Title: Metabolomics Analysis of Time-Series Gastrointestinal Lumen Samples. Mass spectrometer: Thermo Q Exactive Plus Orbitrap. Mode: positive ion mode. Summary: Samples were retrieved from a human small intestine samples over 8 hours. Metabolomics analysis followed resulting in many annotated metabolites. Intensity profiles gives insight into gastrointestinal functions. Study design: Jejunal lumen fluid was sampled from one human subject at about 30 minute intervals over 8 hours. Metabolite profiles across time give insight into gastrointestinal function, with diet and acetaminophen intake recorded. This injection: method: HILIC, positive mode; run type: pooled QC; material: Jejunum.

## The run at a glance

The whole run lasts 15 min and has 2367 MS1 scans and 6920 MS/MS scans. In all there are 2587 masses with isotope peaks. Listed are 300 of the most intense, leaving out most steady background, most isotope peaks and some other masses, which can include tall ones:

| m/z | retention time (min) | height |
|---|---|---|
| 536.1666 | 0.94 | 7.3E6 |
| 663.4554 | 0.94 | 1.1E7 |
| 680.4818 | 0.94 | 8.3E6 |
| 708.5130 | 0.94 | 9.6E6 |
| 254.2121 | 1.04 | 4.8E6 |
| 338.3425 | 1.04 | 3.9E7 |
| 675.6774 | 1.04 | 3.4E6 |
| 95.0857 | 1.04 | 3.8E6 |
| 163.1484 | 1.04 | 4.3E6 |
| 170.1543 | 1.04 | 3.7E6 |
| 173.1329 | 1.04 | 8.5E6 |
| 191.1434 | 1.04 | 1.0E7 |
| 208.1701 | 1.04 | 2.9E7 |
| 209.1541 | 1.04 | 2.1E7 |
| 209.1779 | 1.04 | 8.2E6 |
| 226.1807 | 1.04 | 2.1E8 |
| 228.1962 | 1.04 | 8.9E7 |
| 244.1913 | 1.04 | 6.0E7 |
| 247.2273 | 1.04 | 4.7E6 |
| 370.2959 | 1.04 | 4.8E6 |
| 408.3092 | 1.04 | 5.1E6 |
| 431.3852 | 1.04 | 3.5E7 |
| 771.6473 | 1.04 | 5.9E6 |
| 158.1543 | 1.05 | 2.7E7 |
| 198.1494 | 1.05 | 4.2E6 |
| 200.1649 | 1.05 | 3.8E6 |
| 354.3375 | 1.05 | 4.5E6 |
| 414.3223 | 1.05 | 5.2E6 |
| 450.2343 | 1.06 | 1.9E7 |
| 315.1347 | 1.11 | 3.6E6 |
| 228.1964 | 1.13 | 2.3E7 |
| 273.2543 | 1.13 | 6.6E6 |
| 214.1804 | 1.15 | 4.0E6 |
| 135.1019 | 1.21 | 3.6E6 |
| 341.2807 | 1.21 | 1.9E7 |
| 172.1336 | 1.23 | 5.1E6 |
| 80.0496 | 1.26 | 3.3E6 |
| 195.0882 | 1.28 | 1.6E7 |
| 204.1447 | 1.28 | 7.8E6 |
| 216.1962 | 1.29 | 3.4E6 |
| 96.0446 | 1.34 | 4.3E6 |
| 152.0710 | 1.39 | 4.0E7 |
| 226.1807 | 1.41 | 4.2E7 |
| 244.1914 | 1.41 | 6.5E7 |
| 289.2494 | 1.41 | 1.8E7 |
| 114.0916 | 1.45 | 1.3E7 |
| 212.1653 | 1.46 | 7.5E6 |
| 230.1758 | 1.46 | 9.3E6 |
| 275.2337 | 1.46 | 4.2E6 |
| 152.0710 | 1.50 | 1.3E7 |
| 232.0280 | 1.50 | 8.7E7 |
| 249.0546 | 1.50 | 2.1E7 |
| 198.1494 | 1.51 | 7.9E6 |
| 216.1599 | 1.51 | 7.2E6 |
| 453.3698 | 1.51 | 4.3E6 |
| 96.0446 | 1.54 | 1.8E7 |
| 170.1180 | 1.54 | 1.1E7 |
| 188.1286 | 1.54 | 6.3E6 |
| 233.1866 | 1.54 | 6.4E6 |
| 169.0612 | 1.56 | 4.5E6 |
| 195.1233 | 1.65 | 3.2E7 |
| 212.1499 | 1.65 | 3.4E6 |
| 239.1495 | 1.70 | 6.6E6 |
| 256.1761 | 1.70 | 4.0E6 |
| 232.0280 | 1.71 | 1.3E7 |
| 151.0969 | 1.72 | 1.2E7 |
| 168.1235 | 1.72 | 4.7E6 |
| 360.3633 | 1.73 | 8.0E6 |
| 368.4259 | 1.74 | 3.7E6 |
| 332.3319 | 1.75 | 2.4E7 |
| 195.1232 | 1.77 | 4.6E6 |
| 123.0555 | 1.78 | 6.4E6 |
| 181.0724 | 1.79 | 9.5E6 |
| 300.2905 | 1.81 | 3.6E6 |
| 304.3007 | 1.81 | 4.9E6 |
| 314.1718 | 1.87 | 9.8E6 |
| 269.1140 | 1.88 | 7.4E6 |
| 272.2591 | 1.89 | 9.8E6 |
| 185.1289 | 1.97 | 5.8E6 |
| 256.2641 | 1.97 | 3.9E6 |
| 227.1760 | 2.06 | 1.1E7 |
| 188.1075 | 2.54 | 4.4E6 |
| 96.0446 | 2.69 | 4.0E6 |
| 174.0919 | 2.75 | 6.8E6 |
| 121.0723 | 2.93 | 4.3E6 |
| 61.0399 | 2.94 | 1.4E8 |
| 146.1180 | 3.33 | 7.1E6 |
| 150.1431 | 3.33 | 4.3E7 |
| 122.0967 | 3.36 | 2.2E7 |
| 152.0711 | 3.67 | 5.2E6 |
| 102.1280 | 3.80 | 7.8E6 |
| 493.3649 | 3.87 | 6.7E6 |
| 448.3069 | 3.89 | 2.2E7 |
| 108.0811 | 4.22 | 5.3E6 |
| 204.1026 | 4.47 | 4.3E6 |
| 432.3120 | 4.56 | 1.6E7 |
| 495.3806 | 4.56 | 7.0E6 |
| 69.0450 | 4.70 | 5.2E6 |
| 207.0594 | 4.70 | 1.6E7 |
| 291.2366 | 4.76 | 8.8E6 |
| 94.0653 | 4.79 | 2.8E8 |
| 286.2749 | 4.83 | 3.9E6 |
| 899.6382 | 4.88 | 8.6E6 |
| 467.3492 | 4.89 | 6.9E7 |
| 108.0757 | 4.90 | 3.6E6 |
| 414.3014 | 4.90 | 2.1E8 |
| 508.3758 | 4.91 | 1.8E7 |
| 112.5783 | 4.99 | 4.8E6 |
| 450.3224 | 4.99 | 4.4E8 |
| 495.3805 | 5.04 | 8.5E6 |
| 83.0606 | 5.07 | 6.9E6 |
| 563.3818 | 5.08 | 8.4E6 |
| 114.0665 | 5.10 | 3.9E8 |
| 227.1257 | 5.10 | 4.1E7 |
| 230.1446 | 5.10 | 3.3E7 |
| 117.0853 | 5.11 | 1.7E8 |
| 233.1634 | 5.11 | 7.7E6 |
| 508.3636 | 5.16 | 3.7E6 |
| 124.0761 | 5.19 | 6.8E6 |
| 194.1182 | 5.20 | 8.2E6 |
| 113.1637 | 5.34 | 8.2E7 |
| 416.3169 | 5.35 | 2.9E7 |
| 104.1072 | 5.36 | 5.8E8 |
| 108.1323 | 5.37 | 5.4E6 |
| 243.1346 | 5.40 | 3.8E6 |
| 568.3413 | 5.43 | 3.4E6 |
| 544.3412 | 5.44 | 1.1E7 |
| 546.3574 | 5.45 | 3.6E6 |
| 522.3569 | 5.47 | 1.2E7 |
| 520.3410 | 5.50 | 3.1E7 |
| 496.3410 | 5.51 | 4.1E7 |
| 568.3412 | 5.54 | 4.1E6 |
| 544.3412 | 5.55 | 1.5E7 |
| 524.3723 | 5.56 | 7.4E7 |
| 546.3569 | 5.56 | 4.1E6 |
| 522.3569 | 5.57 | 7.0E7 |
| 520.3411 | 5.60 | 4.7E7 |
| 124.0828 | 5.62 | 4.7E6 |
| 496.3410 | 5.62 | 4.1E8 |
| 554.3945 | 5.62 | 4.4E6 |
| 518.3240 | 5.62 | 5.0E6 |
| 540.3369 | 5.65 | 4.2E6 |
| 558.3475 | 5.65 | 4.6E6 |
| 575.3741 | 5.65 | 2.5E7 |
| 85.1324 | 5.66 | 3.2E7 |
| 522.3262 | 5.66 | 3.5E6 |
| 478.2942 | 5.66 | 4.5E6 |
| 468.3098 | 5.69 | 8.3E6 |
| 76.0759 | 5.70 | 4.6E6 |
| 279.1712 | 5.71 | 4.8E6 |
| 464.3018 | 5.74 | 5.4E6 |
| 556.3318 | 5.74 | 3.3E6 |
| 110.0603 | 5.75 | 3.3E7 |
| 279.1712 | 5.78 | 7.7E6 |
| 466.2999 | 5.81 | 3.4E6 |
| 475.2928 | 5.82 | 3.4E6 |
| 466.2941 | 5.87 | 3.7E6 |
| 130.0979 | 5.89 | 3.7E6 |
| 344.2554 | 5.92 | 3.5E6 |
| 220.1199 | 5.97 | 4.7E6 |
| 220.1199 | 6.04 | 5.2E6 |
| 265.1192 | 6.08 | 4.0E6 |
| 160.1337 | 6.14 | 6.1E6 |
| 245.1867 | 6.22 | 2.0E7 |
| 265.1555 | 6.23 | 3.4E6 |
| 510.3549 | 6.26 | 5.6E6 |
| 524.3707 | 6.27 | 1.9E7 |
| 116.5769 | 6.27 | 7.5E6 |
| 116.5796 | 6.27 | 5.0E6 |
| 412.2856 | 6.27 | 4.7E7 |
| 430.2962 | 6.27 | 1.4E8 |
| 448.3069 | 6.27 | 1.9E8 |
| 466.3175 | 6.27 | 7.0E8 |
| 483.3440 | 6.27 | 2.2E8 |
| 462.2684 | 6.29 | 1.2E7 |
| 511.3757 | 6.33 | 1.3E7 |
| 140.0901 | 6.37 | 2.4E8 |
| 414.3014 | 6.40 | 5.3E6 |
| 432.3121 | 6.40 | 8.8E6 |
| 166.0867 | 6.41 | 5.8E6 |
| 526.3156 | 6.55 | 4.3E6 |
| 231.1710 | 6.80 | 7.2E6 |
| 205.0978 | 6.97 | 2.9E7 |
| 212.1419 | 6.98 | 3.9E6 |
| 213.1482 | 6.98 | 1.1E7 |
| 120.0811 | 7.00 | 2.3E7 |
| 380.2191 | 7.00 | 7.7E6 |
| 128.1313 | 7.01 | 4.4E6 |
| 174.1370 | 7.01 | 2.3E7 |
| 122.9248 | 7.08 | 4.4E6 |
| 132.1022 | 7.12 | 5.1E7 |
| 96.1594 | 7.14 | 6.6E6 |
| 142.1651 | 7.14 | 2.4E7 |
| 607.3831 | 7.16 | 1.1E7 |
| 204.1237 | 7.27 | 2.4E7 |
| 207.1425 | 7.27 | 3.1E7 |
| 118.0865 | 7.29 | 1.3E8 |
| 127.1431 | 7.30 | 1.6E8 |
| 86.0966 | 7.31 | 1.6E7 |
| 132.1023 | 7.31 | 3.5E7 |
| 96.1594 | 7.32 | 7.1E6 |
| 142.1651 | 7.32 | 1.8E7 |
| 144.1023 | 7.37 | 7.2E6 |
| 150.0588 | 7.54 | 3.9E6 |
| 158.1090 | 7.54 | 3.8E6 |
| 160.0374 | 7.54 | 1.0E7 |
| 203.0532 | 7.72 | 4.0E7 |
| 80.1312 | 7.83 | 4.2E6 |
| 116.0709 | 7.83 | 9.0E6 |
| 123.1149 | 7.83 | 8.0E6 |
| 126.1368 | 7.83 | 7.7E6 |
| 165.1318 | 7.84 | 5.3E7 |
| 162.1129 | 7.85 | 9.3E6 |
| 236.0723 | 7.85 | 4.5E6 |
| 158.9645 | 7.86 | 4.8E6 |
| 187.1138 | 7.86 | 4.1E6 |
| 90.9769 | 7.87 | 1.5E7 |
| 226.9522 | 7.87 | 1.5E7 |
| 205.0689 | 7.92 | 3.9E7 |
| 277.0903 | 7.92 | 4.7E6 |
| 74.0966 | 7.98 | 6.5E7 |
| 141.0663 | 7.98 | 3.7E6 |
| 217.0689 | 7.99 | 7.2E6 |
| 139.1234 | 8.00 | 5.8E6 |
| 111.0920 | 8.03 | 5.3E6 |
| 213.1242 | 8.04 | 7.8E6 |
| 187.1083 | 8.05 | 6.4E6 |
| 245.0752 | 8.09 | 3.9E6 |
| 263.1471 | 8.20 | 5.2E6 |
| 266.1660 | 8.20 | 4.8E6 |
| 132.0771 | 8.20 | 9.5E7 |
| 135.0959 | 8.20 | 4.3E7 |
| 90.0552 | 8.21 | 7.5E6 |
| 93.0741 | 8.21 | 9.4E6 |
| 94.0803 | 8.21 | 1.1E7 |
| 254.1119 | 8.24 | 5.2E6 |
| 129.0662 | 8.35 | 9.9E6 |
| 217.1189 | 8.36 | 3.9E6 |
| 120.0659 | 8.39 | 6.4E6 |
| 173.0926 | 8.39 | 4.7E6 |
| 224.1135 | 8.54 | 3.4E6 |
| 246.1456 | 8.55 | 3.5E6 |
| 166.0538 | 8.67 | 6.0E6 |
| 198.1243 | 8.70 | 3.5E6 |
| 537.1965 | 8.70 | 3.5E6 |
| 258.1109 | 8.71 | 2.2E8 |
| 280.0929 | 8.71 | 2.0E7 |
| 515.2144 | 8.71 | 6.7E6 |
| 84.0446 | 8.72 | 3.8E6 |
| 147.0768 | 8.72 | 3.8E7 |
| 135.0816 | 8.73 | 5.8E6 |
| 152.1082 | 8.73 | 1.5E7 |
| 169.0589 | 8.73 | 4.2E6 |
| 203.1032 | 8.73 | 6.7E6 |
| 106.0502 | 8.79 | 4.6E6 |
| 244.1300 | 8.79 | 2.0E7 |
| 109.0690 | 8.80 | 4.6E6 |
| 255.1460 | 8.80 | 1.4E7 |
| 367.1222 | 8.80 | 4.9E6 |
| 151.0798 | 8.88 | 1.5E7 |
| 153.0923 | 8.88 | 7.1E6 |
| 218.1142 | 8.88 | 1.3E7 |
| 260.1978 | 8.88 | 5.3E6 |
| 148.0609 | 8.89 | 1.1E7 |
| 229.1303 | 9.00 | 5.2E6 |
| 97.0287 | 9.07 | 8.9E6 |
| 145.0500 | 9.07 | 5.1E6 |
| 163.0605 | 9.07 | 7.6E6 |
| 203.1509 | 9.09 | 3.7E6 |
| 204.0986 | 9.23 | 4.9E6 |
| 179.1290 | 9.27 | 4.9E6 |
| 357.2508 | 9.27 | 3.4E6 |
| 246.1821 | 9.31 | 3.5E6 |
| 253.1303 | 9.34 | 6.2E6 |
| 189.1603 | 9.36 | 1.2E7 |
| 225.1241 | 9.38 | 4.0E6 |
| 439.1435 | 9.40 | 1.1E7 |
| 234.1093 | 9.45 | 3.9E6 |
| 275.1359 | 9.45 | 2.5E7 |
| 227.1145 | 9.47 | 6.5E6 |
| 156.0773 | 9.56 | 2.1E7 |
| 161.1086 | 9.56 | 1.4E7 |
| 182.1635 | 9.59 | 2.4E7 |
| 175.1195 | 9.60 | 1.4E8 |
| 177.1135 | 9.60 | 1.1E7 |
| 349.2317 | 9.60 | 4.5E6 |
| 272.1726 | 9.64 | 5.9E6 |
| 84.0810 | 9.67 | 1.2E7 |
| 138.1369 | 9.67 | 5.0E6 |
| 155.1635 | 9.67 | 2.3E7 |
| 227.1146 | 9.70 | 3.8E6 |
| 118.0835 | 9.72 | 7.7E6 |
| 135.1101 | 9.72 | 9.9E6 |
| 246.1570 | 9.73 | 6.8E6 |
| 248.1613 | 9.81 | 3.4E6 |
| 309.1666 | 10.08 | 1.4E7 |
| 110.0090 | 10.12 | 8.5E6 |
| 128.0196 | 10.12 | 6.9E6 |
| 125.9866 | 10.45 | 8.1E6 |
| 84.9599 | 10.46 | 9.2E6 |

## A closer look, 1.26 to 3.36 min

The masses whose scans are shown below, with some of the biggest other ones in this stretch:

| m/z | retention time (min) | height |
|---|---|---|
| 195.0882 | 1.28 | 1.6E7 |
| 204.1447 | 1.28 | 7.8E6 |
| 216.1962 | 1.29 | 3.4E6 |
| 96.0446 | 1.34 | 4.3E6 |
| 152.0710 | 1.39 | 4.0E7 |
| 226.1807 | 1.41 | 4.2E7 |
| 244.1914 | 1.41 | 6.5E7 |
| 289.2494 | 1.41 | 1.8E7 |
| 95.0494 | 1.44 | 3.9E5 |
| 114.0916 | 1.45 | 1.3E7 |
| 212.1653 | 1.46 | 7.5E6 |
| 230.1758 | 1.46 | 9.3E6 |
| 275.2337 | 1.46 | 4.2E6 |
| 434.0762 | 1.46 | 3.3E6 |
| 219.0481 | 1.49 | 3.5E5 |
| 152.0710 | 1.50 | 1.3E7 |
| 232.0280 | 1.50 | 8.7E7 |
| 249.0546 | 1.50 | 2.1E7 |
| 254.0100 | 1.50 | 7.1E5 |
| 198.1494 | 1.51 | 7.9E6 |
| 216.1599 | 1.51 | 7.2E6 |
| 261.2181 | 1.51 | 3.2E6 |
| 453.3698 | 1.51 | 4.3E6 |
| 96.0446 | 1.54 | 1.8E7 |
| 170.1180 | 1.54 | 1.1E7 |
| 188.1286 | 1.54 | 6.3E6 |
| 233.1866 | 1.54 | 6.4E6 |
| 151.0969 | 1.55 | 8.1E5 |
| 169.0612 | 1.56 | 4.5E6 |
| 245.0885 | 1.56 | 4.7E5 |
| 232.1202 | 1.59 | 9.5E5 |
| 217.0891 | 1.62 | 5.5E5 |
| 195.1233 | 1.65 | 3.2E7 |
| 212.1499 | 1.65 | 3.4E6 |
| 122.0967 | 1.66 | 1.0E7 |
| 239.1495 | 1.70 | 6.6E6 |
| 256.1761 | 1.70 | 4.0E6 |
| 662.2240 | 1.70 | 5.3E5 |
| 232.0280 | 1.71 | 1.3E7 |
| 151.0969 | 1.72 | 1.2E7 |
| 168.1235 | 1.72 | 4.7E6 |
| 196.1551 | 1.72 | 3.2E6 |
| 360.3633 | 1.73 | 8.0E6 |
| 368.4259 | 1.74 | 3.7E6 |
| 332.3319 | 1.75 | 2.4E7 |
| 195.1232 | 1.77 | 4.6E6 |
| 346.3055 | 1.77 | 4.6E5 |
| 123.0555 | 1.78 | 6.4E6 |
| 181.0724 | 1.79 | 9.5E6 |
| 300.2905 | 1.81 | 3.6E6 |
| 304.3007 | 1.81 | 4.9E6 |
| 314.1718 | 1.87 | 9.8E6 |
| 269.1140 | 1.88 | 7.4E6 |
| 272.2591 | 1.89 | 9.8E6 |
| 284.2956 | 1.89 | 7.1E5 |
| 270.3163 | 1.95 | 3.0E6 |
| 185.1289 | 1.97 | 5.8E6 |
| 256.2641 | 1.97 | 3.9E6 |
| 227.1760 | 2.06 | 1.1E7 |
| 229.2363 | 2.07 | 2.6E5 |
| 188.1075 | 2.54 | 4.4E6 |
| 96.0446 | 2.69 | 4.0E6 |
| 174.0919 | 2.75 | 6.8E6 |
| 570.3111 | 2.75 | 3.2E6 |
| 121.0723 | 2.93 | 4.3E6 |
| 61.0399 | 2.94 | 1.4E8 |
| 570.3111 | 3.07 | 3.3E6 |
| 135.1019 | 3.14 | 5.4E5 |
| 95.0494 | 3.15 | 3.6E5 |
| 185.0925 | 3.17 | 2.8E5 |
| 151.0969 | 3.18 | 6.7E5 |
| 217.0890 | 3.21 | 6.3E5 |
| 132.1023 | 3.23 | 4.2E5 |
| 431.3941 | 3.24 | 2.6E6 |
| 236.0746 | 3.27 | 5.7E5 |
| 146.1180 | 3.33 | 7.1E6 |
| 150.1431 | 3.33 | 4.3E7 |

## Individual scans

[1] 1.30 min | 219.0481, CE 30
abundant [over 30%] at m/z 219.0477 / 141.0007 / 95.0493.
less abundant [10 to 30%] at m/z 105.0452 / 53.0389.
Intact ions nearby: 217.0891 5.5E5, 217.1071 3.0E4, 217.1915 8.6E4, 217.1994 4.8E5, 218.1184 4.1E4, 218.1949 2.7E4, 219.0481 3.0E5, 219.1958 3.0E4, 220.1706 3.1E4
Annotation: C12H11O2S+; most likely C12H10O2S as [M+H]+. No structure assigned. Likely class: Benzene and substituted derivatives.
Fragment ions:
  219.0477 = C12H11O2S+ (precursor)
  141.0007 = C6H5O2S+
  95.0493 = C6H7O+
  53.0389 = C4H5+
Chance of each structure for C12H10O2S [M+H]+:
  Diphenylsulfone, O=S(=O)(c1ccccc1)c1ccccc1: 45%
  other: 55%

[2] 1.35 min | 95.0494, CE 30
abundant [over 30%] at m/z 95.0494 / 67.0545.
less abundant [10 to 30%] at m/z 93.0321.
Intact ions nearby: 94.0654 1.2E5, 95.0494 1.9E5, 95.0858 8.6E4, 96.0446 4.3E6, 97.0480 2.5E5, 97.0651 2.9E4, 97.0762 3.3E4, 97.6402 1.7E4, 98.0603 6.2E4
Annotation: The ion is C6H7O+.
Fragment ions:
  95.0494 = C6H7O+ (precursor)
  67.0545 = C5H7+
Chance of each structure for C6H6O [M+H]+:
  Phenol, Oc1ccccc1: 27%
  bicyclo[3.1.0]hex-1(5)-en-6-one, O=c1c2c1CCC2: 3%
  other: 70%

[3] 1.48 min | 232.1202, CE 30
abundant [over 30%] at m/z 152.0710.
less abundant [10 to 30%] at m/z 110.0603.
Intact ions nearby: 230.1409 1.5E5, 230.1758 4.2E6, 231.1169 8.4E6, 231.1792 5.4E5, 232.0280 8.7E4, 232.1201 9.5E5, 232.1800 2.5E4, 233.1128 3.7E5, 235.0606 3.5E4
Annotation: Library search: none. No formula scored well. Low-mass fragments fit 110.0603 C6H8NO+.

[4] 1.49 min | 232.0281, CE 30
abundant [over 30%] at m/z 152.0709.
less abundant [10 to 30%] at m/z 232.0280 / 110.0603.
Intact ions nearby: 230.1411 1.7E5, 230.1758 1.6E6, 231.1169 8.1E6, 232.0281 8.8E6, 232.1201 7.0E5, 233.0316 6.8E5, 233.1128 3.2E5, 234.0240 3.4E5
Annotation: Paracetamol sulfate, CC(=O)Nc1ccc(OS(=O)(=O)O)cc1; C8H9NO5S, [M+H]+. No standard was run. Likely class: Organic sulfuric acids and derivatives.
Fragment ions:
  232.0280 = C8H10NO5S+ (precursor)
  152.0709 = C8H10NO2+
  110.0603 = C6H8NO+
Chance of each structure for C8H9NO5S [M+H]+:
  Paracetamol sulfate, CC(=O)Nc1ccc(OS(=O)(=O)O)cc1: 91%
  other: 9%

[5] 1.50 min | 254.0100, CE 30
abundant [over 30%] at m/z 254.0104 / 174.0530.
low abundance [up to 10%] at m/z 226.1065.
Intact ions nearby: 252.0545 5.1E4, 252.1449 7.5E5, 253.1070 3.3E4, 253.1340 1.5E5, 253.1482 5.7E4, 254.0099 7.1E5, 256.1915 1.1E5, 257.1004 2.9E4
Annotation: Appears at about the same time as scan 4, and together they fit one molecule, C8H9NO5S, as [M+H]+ there and [M+Na]+ here. [M+Na]+ of C8H9NO5S, probably Paracetamol sulfate, CC(=O)Nc1ccc(OS(=O)(=O)O)cc1. This ion alone may not settle the call.
Fragment ions:
  254.0104 = C8H9NNaO5S+ (precursor)
  174.0530 = C8H9NNaO2+

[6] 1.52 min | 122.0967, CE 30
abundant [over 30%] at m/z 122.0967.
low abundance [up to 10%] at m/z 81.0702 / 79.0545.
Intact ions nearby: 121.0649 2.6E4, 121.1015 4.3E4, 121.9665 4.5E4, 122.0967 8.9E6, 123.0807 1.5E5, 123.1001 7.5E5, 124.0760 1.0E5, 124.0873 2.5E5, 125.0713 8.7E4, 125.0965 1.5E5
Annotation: The ion is C8H12N+. A better scan would help confirm this.
Fragment ions:
  122.0967 = C8H12N+ (precursor)
  81.0702 = C6H9+
  79.0545 = C6H7+

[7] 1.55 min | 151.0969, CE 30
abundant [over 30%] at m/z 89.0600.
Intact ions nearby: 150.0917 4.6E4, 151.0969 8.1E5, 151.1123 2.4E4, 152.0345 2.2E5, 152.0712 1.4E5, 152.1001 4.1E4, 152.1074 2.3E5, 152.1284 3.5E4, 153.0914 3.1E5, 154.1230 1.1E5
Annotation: [M+H]+ of C6H14O4, probably Triethylene glycol, OCCOCCOCCO. Likely class: Organooxygen compounds.
Fragment ions:
  89.0600 = C4H9O2+
Chance of each structure for C6H14O4 [M+H]+:
  Triethylene glycol, OCCOCCOCCO: 77%
  other: 23%

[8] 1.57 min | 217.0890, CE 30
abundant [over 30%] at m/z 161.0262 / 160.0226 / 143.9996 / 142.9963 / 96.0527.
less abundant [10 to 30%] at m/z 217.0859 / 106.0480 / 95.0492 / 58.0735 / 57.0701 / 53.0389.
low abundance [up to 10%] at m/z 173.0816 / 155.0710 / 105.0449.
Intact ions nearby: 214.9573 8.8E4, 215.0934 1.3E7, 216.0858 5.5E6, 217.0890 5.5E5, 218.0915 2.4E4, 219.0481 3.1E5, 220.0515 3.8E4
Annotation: Likely magnesium adduct ion: MgC4H16N3O4Na+.

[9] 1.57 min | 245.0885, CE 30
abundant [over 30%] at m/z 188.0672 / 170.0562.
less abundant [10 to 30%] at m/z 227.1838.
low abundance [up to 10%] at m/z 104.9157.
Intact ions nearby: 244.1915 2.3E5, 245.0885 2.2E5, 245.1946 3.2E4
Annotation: Best ion formula, uncertain: C8H13N4O5+.
Fragment ions:
  188.0672 = C6H10N3O4+
  170.0562 = C6H8N3O3+

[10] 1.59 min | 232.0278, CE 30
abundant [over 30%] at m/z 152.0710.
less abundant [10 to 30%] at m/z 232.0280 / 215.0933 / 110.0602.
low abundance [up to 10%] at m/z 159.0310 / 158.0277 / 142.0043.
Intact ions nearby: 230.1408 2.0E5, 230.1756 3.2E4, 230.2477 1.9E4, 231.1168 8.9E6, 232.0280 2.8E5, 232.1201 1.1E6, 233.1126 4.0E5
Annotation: [M+H]+ of C8H9NO5S, probably Paracetamol sulfate, CC(=O)Nc1ccc(OS(=O)(=O)O)cc1. Likely class: Organic sulfuric acids and derivatives. The spectrum may be mixed.
Fragment ions:
  232.0280 = C8H10NO5S+ (precursor)
  158.0277 = C6H8NO2S+
  152.0710 = C8H10NO2+
  110.0602 = C6H8NO+
Chance of each structure for C8H9NO5S [M+H]+:
  Paracetamol sulfate, CC(=O)Nc1ccc(OS(=O)(=O)O)cc1: 86%
  other: 14%

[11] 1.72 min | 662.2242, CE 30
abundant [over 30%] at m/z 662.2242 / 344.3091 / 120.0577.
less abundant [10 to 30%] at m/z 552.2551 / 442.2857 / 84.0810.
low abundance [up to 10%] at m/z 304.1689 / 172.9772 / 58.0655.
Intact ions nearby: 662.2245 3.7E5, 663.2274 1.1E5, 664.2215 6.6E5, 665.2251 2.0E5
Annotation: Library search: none. No formula scored well. Low-mass fragments fit 84.0810 C5H10N+, 58.0655 C3H8N+.

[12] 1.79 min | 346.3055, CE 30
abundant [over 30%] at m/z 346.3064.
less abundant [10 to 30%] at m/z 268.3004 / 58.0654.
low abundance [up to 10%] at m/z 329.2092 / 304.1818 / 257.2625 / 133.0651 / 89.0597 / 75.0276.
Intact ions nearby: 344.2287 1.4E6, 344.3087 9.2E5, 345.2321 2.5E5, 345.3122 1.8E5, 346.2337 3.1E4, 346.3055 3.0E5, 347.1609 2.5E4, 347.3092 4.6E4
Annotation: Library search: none. No formula scored well. Low-mass fragments fit 89.0597 C4H9O2+, 58.0654 C3H8N+.

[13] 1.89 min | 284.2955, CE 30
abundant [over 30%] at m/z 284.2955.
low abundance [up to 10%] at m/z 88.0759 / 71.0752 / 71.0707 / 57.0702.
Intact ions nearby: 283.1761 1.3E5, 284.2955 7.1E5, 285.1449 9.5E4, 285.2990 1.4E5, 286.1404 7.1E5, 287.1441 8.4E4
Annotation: C18H38NO+; most likely C18H37NO as [M+H]+. No structure assigned.
Fragment ions:
  284.2955 = C18H38NO+ (precursor)
  88.0759 = C4H10NO+
  57.0702 = C4H9+
Chance of each structure for C18H37NO [M+H]+:
  4-tetradecylmorpholine, CCCCCCCCCCCCCCN1CCOCC1: 43%
  other: 57%

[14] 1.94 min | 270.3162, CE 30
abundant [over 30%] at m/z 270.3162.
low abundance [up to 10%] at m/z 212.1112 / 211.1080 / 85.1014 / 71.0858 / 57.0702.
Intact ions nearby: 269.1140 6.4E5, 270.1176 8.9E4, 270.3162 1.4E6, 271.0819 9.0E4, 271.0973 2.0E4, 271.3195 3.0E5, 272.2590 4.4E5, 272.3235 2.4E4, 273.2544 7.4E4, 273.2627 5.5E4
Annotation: The ion is C18H40N+.

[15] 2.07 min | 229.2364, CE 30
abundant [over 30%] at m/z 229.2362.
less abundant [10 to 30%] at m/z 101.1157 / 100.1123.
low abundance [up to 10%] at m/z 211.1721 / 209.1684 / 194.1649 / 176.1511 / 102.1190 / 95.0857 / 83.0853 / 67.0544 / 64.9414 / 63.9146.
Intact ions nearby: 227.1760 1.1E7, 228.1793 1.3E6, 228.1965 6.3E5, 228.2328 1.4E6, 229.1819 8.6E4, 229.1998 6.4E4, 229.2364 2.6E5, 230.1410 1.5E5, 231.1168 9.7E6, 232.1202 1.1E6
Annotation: Best ion formula, uncertain: C14H30NO+. The selected precursor is its M+1 isotope peak.

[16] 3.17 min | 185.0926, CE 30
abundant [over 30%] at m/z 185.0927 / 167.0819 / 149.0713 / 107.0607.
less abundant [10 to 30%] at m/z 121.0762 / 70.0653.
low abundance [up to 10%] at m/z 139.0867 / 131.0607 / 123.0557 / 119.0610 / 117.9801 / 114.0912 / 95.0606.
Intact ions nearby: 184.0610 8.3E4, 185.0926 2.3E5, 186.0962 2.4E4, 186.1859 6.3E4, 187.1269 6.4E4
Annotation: C8H13N2O3+; most likely C8H12N2O3 as [M+H]+. No structure assigned. Likely class: Diazines.
Fragment ions:
  185.0927 = C8H13N2O3+ (precursor)
  167.0819 = C8H11N2O2+
  149.0713 = C8H9N2O+
  139.0867 = C7H11N2O+
  131.0607 = C8H7N2+
  123.0557 = C6H7N2O+
  121.0762 = C7H9N2+
  119.0610 = C7H7N2+
  114.0912 = C6H12NO+
  107.0607 = C6H7N2+
  95.0606 = C5H7N2+
  70.0653 = C4H8N+
Chance of each structure for C8H12N2O3 [M+H]+:
  4-pyrazin-2-ylbutane-1,2,3-triol, OCC(O)C(O)Cc1cnccn1: 19%
  3-[3-(hydroxymethyl)pyrazin-2-yl]propane-1,2-diol, OCc1nccnc1CC(O)CO: 18%
  other: 63%

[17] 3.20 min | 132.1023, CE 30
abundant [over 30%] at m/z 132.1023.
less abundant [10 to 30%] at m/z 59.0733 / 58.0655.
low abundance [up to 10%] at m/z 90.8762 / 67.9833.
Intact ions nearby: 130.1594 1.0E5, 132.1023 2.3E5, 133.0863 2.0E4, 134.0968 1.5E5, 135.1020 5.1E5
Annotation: C6H14NO2+; most likely C6H13NO2 as [M+H]+. No structure assigned.
Fragment ions:
  132.1023 = C6H14NO2+ (precursor)
  58.0655 = C3H8N+
Chance of each structure for C6H13NO2 [M+H]+:
  Alanine betaine, CC(C(=O)[O-])[N+](C)(C)C: 25%
  other: 75%

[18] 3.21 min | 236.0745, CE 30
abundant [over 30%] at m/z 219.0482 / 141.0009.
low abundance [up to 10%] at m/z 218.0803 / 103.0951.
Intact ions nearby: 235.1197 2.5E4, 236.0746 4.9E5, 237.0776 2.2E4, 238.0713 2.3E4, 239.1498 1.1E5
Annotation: Best ion formula, uncertain: C12H14NO2S+.
Fragment ions:
  219.0482 = C12H11O2S+
  141.0009 = C6H5O2S+

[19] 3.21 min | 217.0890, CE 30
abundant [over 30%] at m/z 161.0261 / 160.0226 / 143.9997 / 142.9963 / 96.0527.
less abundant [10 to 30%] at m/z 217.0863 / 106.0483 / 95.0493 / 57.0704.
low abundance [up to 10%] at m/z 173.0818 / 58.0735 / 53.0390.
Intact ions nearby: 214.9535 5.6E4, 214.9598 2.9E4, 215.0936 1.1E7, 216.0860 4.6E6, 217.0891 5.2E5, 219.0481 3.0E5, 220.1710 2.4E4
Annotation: Likely magnesium adduct ion: MgC4H16N3O4Na+.

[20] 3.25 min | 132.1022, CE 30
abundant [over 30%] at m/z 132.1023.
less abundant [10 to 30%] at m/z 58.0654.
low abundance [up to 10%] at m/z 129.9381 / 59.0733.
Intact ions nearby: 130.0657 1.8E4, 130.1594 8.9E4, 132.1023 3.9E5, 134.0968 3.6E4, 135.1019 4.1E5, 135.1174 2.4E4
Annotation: C6H14NO2+; most likely C6H13NO2 as [M+H]+. No structure assigned.
Fragment ions:
  132.1023 = C6H14NO2+ (precursor)
  58.0654 = C3H8N+

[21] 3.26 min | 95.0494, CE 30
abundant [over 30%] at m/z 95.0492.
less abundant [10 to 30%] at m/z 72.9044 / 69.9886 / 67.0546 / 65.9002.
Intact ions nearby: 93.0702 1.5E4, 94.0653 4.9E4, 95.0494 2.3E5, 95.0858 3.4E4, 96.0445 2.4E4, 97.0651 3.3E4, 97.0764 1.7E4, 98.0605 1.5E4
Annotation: Best ion formula, uncertain: C6H7O+.

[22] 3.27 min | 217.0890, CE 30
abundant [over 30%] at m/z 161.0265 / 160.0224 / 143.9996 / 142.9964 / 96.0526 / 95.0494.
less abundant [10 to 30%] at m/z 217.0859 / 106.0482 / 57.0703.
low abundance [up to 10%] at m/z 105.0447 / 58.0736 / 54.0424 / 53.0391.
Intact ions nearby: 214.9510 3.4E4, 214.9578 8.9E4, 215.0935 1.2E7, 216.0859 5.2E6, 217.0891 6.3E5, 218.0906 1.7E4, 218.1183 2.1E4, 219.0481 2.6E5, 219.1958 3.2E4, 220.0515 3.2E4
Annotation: Likely magnesium adduct ion: MgC4H16N3O4Na+.

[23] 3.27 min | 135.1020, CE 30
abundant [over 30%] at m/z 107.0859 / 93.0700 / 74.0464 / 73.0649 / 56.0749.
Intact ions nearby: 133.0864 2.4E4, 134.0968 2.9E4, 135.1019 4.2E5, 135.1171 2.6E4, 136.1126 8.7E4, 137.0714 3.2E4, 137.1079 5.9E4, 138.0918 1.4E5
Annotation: Best ion formula, uncertain: C6H15O3+. Much of the strong signal is not assigned to this ion.

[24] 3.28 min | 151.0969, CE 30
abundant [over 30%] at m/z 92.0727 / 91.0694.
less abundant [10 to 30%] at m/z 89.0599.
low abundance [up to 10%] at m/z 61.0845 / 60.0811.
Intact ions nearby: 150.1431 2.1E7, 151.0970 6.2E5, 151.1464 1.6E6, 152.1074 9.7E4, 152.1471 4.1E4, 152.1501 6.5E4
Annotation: The ion is C6H15O4+. Much of the strong signal is not assigned to this ion. The spectrum may be mixed.

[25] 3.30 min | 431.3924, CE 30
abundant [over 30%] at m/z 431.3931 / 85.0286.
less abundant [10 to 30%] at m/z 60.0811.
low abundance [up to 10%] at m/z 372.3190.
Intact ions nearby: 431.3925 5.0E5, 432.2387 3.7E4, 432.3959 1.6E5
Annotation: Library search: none. No formula scored well. Low-mass fragments fit 85.0286 C4H5O2+, 60.0811 C3H10N+.

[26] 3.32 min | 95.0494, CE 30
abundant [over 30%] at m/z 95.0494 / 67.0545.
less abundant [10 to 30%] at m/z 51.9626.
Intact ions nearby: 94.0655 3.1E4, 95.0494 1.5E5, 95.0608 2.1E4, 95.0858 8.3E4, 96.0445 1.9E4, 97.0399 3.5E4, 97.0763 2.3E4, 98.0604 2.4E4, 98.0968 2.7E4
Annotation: The ion is C6H7O+. A better scan would help confirm this.
Fragment ions:
  95.0494 = C6H7O+ (precursor)
  67.0545 = C5H7+

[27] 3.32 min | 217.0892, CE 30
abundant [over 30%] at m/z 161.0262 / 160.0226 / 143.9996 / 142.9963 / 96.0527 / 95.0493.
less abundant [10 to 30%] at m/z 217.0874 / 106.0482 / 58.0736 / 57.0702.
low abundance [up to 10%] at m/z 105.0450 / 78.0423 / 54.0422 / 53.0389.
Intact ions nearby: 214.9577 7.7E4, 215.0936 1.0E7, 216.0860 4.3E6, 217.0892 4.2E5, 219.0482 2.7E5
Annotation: Likely magnesium adduct ion: MgC4H16N3O4Na+.

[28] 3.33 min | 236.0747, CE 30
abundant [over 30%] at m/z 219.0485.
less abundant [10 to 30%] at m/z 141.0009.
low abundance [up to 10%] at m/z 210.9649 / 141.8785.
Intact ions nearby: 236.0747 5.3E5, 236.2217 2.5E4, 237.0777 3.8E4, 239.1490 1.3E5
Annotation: Best ion formula, uncertain: C12H14NO2S+.
Fragment ions:
  219.0485 = C12H11O2S+
  141.0009 = C6H5O2S+

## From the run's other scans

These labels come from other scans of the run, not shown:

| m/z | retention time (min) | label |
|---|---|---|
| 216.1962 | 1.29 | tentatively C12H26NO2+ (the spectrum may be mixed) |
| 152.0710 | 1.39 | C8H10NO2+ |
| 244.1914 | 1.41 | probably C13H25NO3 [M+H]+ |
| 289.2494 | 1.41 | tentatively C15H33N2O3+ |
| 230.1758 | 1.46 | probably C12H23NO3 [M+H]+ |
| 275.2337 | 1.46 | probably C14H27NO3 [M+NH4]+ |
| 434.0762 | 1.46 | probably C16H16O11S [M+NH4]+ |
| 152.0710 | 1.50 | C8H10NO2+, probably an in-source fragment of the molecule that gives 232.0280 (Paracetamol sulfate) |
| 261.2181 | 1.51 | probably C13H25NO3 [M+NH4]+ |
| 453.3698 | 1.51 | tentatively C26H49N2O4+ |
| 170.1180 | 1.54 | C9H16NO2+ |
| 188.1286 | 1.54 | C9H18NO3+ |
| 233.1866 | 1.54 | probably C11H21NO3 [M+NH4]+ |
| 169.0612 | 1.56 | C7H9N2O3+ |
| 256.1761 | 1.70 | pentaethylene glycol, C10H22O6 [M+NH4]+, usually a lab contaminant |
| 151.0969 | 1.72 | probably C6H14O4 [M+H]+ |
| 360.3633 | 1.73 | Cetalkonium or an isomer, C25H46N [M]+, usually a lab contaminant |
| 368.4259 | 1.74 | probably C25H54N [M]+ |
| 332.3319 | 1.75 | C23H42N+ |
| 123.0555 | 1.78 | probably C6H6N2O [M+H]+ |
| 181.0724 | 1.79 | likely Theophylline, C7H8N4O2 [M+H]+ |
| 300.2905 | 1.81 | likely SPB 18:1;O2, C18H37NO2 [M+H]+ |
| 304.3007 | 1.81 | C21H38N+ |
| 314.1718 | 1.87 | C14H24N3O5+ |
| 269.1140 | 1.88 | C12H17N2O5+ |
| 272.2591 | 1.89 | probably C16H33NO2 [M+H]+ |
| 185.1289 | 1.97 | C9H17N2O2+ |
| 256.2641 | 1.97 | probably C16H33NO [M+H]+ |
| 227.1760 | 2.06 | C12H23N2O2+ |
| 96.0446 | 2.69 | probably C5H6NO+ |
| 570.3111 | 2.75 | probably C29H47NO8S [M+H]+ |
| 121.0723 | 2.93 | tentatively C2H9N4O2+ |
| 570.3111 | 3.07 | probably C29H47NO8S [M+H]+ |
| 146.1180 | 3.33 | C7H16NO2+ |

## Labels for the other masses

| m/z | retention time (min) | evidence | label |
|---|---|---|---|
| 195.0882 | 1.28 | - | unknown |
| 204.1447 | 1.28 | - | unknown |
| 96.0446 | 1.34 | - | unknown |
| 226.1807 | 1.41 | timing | probably [M+H-H2O]+ of the molecule that gives 244.1914 (C13H25NO3) |
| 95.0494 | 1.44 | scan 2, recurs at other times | C6H7O+ (perhaps background, or a peak's tail) |
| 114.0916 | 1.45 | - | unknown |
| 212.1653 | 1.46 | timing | probably [M+H-H2O]+ of the molecule that gives 230.1758 (C12H23NO3) |
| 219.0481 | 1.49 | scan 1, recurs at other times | probably C12H10O2S [M+H]+ (perhaps background, or a peak's tail) |
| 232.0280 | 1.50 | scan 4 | Paracetamol sulfate, C8H9NO5S [M+H]+ |
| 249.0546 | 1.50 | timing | probably [M+NH4]+ of the molecule that gives 232.0280 (Paracetamol sulfate) |
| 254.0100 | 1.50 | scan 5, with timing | probably [M+Na]+ of the molecule that gives 232.0280 (Paracetamol sulfate) |
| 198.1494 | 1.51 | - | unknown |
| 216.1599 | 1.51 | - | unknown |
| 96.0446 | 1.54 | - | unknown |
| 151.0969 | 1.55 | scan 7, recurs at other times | likely Triethylene glycol, C6H14O4 [M+H]+, usually a lab contaminant (perhaps background, or a peak's tail) |
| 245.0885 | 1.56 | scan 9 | tentatively C8H13N4O5+ |
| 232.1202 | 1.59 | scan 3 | unknown |
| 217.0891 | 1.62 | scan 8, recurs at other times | probably a magnesium adduct ion (perhaps background, or a peak's tail) |
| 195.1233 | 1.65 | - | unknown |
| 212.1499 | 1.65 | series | probably an ethoxylated polymer, in a series with steps of C2H4O |
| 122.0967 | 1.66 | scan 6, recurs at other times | probably C8H12N+ (perhaps background, or a peak's tail) |
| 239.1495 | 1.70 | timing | probably [M+H]+ of the molecule that gives 256.1761 (pentaethylene glycol), usually a lab contaminant |
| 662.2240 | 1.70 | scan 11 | unknown |
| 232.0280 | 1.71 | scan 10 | likely Paracetamol sulfate, C8H9NO5S [M+H]+ (the spectrum may be mixed) |
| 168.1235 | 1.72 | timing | probably [M+NH4]+ of the molecule that gives 151.0969 (C6H14O4) |
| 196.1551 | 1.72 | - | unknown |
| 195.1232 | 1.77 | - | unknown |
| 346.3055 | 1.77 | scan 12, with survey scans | probably an isotope peak of 344.3087 |
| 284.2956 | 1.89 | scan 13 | probably C18H37NO [M+H]+ |
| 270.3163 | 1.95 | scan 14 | probably C18H40N+ |
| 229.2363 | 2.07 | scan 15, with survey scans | probably an isotope peak of 228.2329 |
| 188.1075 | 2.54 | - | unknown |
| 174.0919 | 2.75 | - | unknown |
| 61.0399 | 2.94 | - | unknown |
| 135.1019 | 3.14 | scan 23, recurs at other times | tentatively C6H15O3+ (the spectrum may be mixed) (perhaps background, or a peak's tail) |
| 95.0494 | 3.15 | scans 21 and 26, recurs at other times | tentatively C6H7O+ (perhaps background, or a peak's tail) |
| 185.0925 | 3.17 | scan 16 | probably C8H12N2O3 [M+H]+ |
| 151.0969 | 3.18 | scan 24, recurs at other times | probably C6H15O4+ (the spectrum may be mixed) (perhaps background, or a peak's tail) |
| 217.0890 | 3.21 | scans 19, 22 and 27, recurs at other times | probably a magnesium adduct ion (perhaps background, or a peak's tail) |
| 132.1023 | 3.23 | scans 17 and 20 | probably C6H13NO2 [M+H]+ |
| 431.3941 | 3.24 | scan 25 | unknown |
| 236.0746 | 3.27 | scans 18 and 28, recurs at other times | tentatively C12H14NO2S+ (perhaps background, or a peak's tail) |
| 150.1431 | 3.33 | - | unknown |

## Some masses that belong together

- At 1.41 min, 2 masses probably come from one molecule, C13H25NO3: 244.1914 [M+H]+ and 226.1807 [M+H-H2O]+.
- At 1.46 min, 2 masses probably come from one molecule, C12H23NO3: 230.1758 [M+H]+ and 212.1653 [M+H-H2O]+.
- At 1.50 min, 4 masses probably come from one molecule, Paracetamol sulfate (C8H9NO5S): 232.0280 [M+H]+, 254.0100 [M+Na]+, 249.0546 [M+NH4]+ and 152.0710 fragment.
- At 1.70 min, 2 masses probably come from one molecule, pentaethylene glycol (C10H22O6), usually a lab contaminant: 256.1761 [M+NH4]+ and 239.1495 [M+H]+.
- At 1.72 min, 2 masses probably come from one molecule, C6H14O4: 151.0969 [M+H]+ and 168.1235 [M+NH4]+.